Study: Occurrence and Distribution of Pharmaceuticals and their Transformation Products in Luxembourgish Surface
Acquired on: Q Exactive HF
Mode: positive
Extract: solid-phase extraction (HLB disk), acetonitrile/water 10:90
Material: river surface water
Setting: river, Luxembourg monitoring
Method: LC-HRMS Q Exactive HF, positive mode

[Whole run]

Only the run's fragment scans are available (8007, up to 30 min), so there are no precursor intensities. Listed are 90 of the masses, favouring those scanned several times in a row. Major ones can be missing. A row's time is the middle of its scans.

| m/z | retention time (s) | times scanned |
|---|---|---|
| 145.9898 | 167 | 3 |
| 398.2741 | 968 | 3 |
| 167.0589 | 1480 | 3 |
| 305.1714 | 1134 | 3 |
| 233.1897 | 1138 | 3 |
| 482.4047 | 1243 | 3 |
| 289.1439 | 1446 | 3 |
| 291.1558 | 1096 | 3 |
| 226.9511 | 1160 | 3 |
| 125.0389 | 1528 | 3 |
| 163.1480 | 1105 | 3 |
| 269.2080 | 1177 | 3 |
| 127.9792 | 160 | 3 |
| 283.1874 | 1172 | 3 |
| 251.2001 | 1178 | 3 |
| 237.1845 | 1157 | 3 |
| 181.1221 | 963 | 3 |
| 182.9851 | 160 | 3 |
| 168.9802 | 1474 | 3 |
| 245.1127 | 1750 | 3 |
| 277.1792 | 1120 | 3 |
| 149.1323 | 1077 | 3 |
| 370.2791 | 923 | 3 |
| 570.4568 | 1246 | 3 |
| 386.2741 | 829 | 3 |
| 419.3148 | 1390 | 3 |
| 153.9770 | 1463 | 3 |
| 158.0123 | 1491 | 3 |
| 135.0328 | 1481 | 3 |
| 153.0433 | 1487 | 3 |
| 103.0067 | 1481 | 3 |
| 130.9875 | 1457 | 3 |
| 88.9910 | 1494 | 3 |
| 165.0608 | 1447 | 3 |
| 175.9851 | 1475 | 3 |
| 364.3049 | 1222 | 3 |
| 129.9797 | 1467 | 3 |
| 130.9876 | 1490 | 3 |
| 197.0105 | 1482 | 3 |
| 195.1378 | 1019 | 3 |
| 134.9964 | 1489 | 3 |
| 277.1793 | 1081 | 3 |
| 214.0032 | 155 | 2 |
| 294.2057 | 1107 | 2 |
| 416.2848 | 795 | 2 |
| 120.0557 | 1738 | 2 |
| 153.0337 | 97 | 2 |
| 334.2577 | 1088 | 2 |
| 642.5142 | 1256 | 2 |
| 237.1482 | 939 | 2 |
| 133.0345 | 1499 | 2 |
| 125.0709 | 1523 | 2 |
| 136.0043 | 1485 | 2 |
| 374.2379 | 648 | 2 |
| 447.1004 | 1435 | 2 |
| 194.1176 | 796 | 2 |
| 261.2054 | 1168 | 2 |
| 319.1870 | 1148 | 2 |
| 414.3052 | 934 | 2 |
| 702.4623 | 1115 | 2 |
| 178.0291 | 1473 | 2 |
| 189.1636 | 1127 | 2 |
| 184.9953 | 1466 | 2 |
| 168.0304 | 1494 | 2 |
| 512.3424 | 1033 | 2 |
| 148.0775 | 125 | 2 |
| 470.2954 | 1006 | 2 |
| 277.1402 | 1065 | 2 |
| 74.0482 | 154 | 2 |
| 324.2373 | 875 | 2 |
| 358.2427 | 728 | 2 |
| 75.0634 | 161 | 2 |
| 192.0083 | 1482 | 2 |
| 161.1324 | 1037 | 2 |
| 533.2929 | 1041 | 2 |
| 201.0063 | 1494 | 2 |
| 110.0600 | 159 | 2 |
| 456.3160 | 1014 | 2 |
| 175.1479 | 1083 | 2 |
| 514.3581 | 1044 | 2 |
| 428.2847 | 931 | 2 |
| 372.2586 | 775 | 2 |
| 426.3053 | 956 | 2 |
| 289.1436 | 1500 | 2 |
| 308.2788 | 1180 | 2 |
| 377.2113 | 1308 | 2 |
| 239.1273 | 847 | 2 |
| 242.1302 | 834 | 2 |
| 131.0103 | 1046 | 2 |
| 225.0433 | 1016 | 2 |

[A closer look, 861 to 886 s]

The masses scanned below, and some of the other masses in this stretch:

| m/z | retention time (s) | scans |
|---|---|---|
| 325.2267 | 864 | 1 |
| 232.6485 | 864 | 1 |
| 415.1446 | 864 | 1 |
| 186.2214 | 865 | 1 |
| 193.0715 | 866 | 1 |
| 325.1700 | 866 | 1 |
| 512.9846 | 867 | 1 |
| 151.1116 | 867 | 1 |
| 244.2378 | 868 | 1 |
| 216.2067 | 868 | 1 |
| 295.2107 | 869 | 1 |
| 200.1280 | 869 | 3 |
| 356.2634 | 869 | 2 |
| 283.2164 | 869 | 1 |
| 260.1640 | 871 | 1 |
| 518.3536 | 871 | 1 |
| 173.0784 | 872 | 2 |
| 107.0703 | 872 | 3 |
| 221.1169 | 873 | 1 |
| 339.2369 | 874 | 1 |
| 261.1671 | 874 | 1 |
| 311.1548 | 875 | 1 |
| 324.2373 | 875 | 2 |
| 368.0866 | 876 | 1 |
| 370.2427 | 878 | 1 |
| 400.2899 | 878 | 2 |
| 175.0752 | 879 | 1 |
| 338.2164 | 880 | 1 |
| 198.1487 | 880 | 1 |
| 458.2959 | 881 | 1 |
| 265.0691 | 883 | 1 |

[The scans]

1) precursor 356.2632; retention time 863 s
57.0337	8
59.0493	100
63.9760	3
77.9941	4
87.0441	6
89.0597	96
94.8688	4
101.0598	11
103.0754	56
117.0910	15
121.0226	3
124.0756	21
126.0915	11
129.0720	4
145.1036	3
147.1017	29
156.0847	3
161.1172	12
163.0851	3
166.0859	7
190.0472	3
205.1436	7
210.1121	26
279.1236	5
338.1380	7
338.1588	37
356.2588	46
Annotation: Ion formula C16H38NO7+; adduct and structure open.
Annotated peaks: m/z 57.0337 C3H5O+; m/z 59.0493 C3H7O+; m/z 87.0441 C4H7O2+; m/z 89.0597 C4H9O2+; m/z 101.0598 C5H9O2+; m/z 103.0754 C5H11O2+; m/z 117.0910 C6H13O2+; m/z 147.1017 C7H15O3+; m/z 161.1172 C8H17O3+; m/z 166.0859 C9H12NO2+

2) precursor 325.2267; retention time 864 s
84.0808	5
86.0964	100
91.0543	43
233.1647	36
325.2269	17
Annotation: C21H29N2O, seen as [M]+; assigned to Denatonium, CC[N+](CC)(CC(=O)Nc1c(C)cccc1C)Cc1ccccc1.
Candidates for C21H29N2O [M]+, with the chance of each: Denatonium, CC[N+](CC)(CC(=O)Nc1c(C)cccc1C)Cc1ccccc1 0.90; not listed 0.10
Annotated peaks: m/z 84.0808 C5H10N+; m/z 86.0964 C5H12N+; m/z 91.0543 C7H7+ benzyl/tropylium; m/z 233.1647 C14H21N2O+ (C7H8 lost); m/z 325.2269 precursor

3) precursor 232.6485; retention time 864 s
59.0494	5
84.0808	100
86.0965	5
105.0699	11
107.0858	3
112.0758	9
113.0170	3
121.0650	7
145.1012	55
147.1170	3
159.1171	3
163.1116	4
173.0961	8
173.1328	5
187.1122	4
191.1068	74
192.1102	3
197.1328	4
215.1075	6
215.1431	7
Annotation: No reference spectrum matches. Formula: undetermined.

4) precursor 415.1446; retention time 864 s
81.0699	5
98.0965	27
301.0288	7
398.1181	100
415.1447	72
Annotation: C17H20F6N2O3, seen as [M+H]+; assigned to flecainide, O=C(NCC1CCCCN1)c1cc(OCC(F)(F)F)ccc1OCC(F)(F)F.
Candidates for C17H20F6N2O3 [M+H]+, with the chance of each: flecainide, O=C(NCC1CCCCN1)c1cc(OCC(F)(F)F)ccc1OCC(F)(F)F 0.95; not listed 0.05
Annotated peaks: m/z 81.0699 C6H9+; m/z 98.0965 C6H12N+; m/z 301.0288 C11H7F6O3+; m/z 398.1181 C17H18F6NO3+ (NH3 lost); m/z 415.1447 precursor

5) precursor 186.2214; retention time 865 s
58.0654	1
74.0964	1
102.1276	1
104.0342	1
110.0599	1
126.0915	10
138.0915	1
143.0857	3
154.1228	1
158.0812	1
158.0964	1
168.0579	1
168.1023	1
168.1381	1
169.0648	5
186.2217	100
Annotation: Ion formula probably C12H28N+.

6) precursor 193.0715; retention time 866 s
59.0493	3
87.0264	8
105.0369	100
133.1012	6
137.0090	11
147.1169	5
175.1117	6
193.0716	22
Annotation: Ion formula probably C7H13O6+. May be an in-source fragment. Some main peaks are unassigned, so the spectrum may be mixed.

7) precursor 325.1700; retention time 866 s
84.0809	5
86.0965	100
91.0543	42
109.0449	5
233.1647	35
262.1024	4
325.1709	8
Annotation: [M+H]+ of C20H21FN2O, probably Citalopram, CN(C)CCCC1(c2ccc(F)cc2)OCc2cc(C#N)ccc21.
Candidates for C20H21FN2O [M+H]+, with the chance of each: Citalopram, CN(C)CCCC1(c2ccc(F)cc2)OCc2cc(C#N)ccc21 0.87; not listed 0.13
Annotated peaks: m/z 84.0809 C5H10N+; m/z 86.0965 C5H12N+; m/z 109.0449 C7H6F+ fluorobenzyl; m/z 325.1709 precursor

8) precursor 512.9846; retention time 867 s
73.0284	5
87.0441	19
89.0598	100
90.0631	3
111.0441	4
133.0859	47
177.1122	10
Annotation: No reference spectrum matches. Formula: undetermined. By mass alone: 89.0598 C4H9O2+, 87.0441 C4H7O2+.

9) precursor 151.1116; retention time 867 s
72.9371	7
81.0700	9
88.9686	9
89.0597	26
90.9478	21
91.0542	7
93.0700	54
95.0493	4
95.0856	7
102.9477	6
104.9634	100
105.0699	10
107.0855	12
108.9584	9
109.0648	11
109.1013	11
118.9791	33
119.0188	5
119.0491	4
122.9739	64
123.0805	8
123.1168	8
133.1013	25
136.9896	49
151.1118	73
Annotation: Ion formula probably C10H15O+. Some main peaks are unassigned, so the spectrum may be mixed.

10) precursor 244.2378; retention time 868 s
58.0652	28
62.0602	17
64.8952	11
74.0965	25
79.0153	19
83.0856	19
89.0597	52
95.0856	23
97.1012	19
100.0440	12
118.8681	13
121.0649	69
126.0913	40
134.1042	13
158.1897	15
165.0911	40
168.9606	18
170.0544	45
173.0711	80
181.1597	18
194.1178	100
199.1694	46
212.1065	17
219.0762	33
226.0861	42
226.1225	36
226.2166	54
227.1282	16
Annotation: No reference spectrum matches. Formula: undetermined. By mass alone: 158.1897 C10H24N+, 97.1012 C7H13+, 83.0856 C6H11+, 74.0965 C4H12N+, 62.0602 C2H8NO+, 58.0652 C3H8N+.

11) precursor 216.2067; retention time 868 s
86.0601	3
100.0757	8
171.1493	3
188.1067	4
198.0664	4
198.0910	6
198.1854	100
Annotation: Ion formula probably C11H26N3O+. This ion alone may not settle the call.

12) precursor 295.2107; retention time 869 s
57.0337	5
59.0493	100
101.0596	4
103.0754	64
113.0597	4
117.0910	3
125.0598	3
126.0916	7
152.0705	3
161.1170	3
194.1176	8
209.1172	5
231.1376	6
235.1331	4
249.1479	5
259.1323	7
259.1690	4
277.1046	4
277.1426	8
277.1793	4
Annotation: Likely formula C14H30O6 ([M+H]+, ion C14H31O6+).
Candidates for C14H30O6 [M+H]+, with the chance of each: CC(O)COC(C)COC(C)COC(C)COCCO (in silico) 0.13; not listed 0.87
Annotated peaks: m/z 57.0337 C3H5O+; m/z 59.0493 C3H7O+; m/z 103.0754 C5H11O2+

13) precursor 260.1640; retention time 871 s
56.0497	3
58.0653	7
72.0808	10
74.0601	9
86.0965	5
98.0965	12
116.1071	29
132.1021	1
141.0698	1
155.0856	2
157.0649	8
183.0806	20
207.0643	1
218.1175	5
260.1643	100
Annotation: Likely formula C16H21NO2 ([M+H]+, ion C16H22NO2+).
Annotated peaks: m/z 56.0497 C3H6N+; m/z 58.0653 C3H8N+; m/z 72.0808 C4H10N+; m/z 74.0601 C3H8NO+; m/z 86.0965 C5H12N+; m/z 98.0965 C6H12N+; m/z 116.1071 C6H14NO+; m/z 132.1021 C6H14NO2+; m/z 141.0698 C11H9+; m/z 155.0856 C12H11+; m/z 157.0649 C11H9O+; m/z 183.0806 C13H11O+; m/z 218.1175 C13H16NO2+ (C3H6 lost); m/z 260.1643 precursor

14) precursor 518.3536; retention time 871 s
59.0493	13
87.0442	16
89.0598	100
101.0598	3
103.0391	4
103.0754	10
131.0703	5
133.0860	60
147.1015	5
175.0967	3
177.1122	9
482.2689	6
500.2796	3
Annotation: Likely formula C23H48O11 ([M+NH4]+, ion C23H52NO11+).
Annotated peaks: m/z 59.0493 C3H7O+; m/z 87.0442 C4H7O2+; m/z 89.0598 C4H9O2+; m/z 103.0754 C5H11O2+; m/z 131.0703 C6H11O3+; m/z 133.0860 C6H13O3+; m/z 147.1015 C7H15O3+; m/z 177.1122 C8H17O4+

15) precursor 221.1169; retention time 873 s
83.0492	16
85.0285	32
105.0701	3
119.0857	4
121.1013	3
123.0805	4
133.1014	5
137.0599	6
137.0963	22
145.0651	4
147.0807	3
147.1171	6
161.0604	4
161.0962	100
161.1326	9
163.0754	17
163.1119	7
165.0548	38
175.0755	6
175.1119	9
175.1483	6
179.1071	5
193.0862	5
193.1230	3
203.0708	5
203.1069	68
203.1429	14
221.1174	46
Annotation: Ion formula C13H17O3+; adduct and structure open.
Annotated peaks: m/z 83.0492 C5H7O+; m/z 85.0285 C4H5O2+; m/z 123.0805 C8H11O+ (C5H6O2 lost); m/z 133.1014 C10H13+ (C3H4O3 lost); m/z 137.0599 C8H9O2+ (C5H8O lost); m/z 137.0963 C9H13O+ (C4H4O2 lost); m/z 147.1171 C11H15+ (C2H2O3 lost); m/z 161.0962 C11H13O+ (C2H4O2 lost); m/z 163.0754 C10H11O2+ (C3H6O lost); m/z 163.1119 C11H15O+ (C2H2O2 lost); m/z 165.0548 C9H9O3+ (C4H8 lost); m/z 175.0755 C11H11O2+ (C2H6O lost); m/z 175.1119 C12H15O+ (CH2O2 lost); m/z 179.1071 C11H15O2+ (C2H2O lost); m/z 193.0862 C11H13O3+ (C2H4 lost); m/z 203.1069 C13H15O2+ (H2O lost); m/z 221.1174 precursor

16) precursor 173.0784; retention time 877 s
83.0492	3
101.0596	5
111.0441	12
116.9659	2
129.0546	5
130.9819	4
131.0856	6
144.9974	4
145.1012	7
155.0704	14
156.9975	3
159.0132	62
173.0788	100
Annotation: Ion formula probably C6H14NaO4+. The call may need more than this one scan.

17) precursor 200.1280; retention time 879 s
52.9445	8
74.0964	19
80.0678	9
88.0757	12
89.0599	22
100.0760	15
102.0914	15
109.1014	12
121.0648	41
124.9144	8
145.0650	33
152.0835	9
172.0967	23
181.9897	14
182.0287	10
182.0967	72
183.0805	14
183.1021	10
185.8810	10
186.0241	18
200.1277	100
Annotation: Ion formula probably C10H18NO3+.

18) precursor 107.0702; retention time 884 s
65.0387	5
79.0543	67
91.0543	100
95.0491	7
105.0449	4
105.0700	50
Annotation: Ion formula probably C4H11O3+. This ion alone may not settle the call.

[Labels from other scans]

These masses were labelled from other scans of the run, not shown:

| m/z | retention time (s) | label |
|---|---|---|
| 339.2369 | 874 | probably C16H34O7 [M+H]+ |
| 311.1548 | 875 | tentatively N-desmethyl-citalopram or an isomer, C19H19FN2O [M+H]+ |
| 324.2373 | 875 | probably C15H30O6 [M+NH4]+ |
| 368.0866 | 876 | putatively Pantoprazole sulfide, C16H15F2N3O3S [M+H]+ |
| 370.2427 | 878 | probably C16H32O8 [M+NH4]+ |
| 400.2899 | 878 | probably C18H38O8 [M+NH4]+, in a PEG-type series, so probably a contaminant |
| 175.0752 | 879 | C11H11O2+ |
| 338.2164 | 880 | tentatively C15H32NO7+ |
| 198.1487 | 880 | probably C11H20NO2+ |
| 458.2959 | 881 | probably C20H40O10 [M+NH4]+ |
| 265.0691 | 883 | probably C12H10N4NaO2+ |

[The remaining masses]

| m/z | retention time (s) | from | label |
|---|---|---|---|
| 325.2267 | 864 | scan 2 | Denatonium, C21H29N2O [M]+, usually a lab contaminant |
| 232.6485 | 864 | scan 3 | no label |
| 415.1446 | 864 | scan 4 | flecainide, C17H20F6N2O3 [M+H]+ |
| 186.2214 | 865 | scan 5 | tentatively C12H28N+ |
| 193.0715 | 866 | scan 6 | tentatively C7H13O6+ (the spectrum may be mixed) |
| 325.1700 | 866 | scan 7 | likely Citalopram, C20H21FN2O [M+H]+ |
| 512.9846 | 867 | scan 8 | no label |
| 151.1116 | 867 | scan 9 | tentatively C10H15O+ (the spectrum may be mixed) |
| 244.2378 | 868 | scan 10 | no label |
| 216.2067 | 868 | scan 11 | tentatively C11H26N3O+ |
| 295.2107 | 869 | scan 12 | probably C14H30O6 [M+H]+ |
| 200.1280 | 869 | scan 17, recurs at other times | tentatively C10H18NO3+ (perhaps background, or a peak's tail) |
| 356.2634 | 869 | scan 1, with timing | probably [M+NH4]+ of the molecule that gives 339.2369 (C16H34O7) |
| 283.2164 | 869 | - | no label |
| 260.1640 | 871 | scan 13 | probably C16H21NO2 [M+H]+ |
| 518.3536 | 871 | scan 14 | probably C23H48O11 [M+NH4]+, in a PEG-type series, so probably a contaminant |
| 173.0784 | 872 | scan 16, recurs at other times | tentatively C6H14NaO4+ (perhaps background, or a peak's tail) |
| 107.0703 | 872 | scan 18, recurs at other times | tentatively C4H11O3+ (perhaps background, or a peak's tail) |
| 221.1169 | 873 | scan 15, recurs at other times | C13H17O3+ (perhaps background, or a peak's tail) |
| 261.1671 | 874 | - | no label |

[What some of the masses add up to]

- At 874 s, 2 masses probably come from one molecule, C16H34O7: 339.2369 [M+H]+ and 356.2634 [M+NH4]+.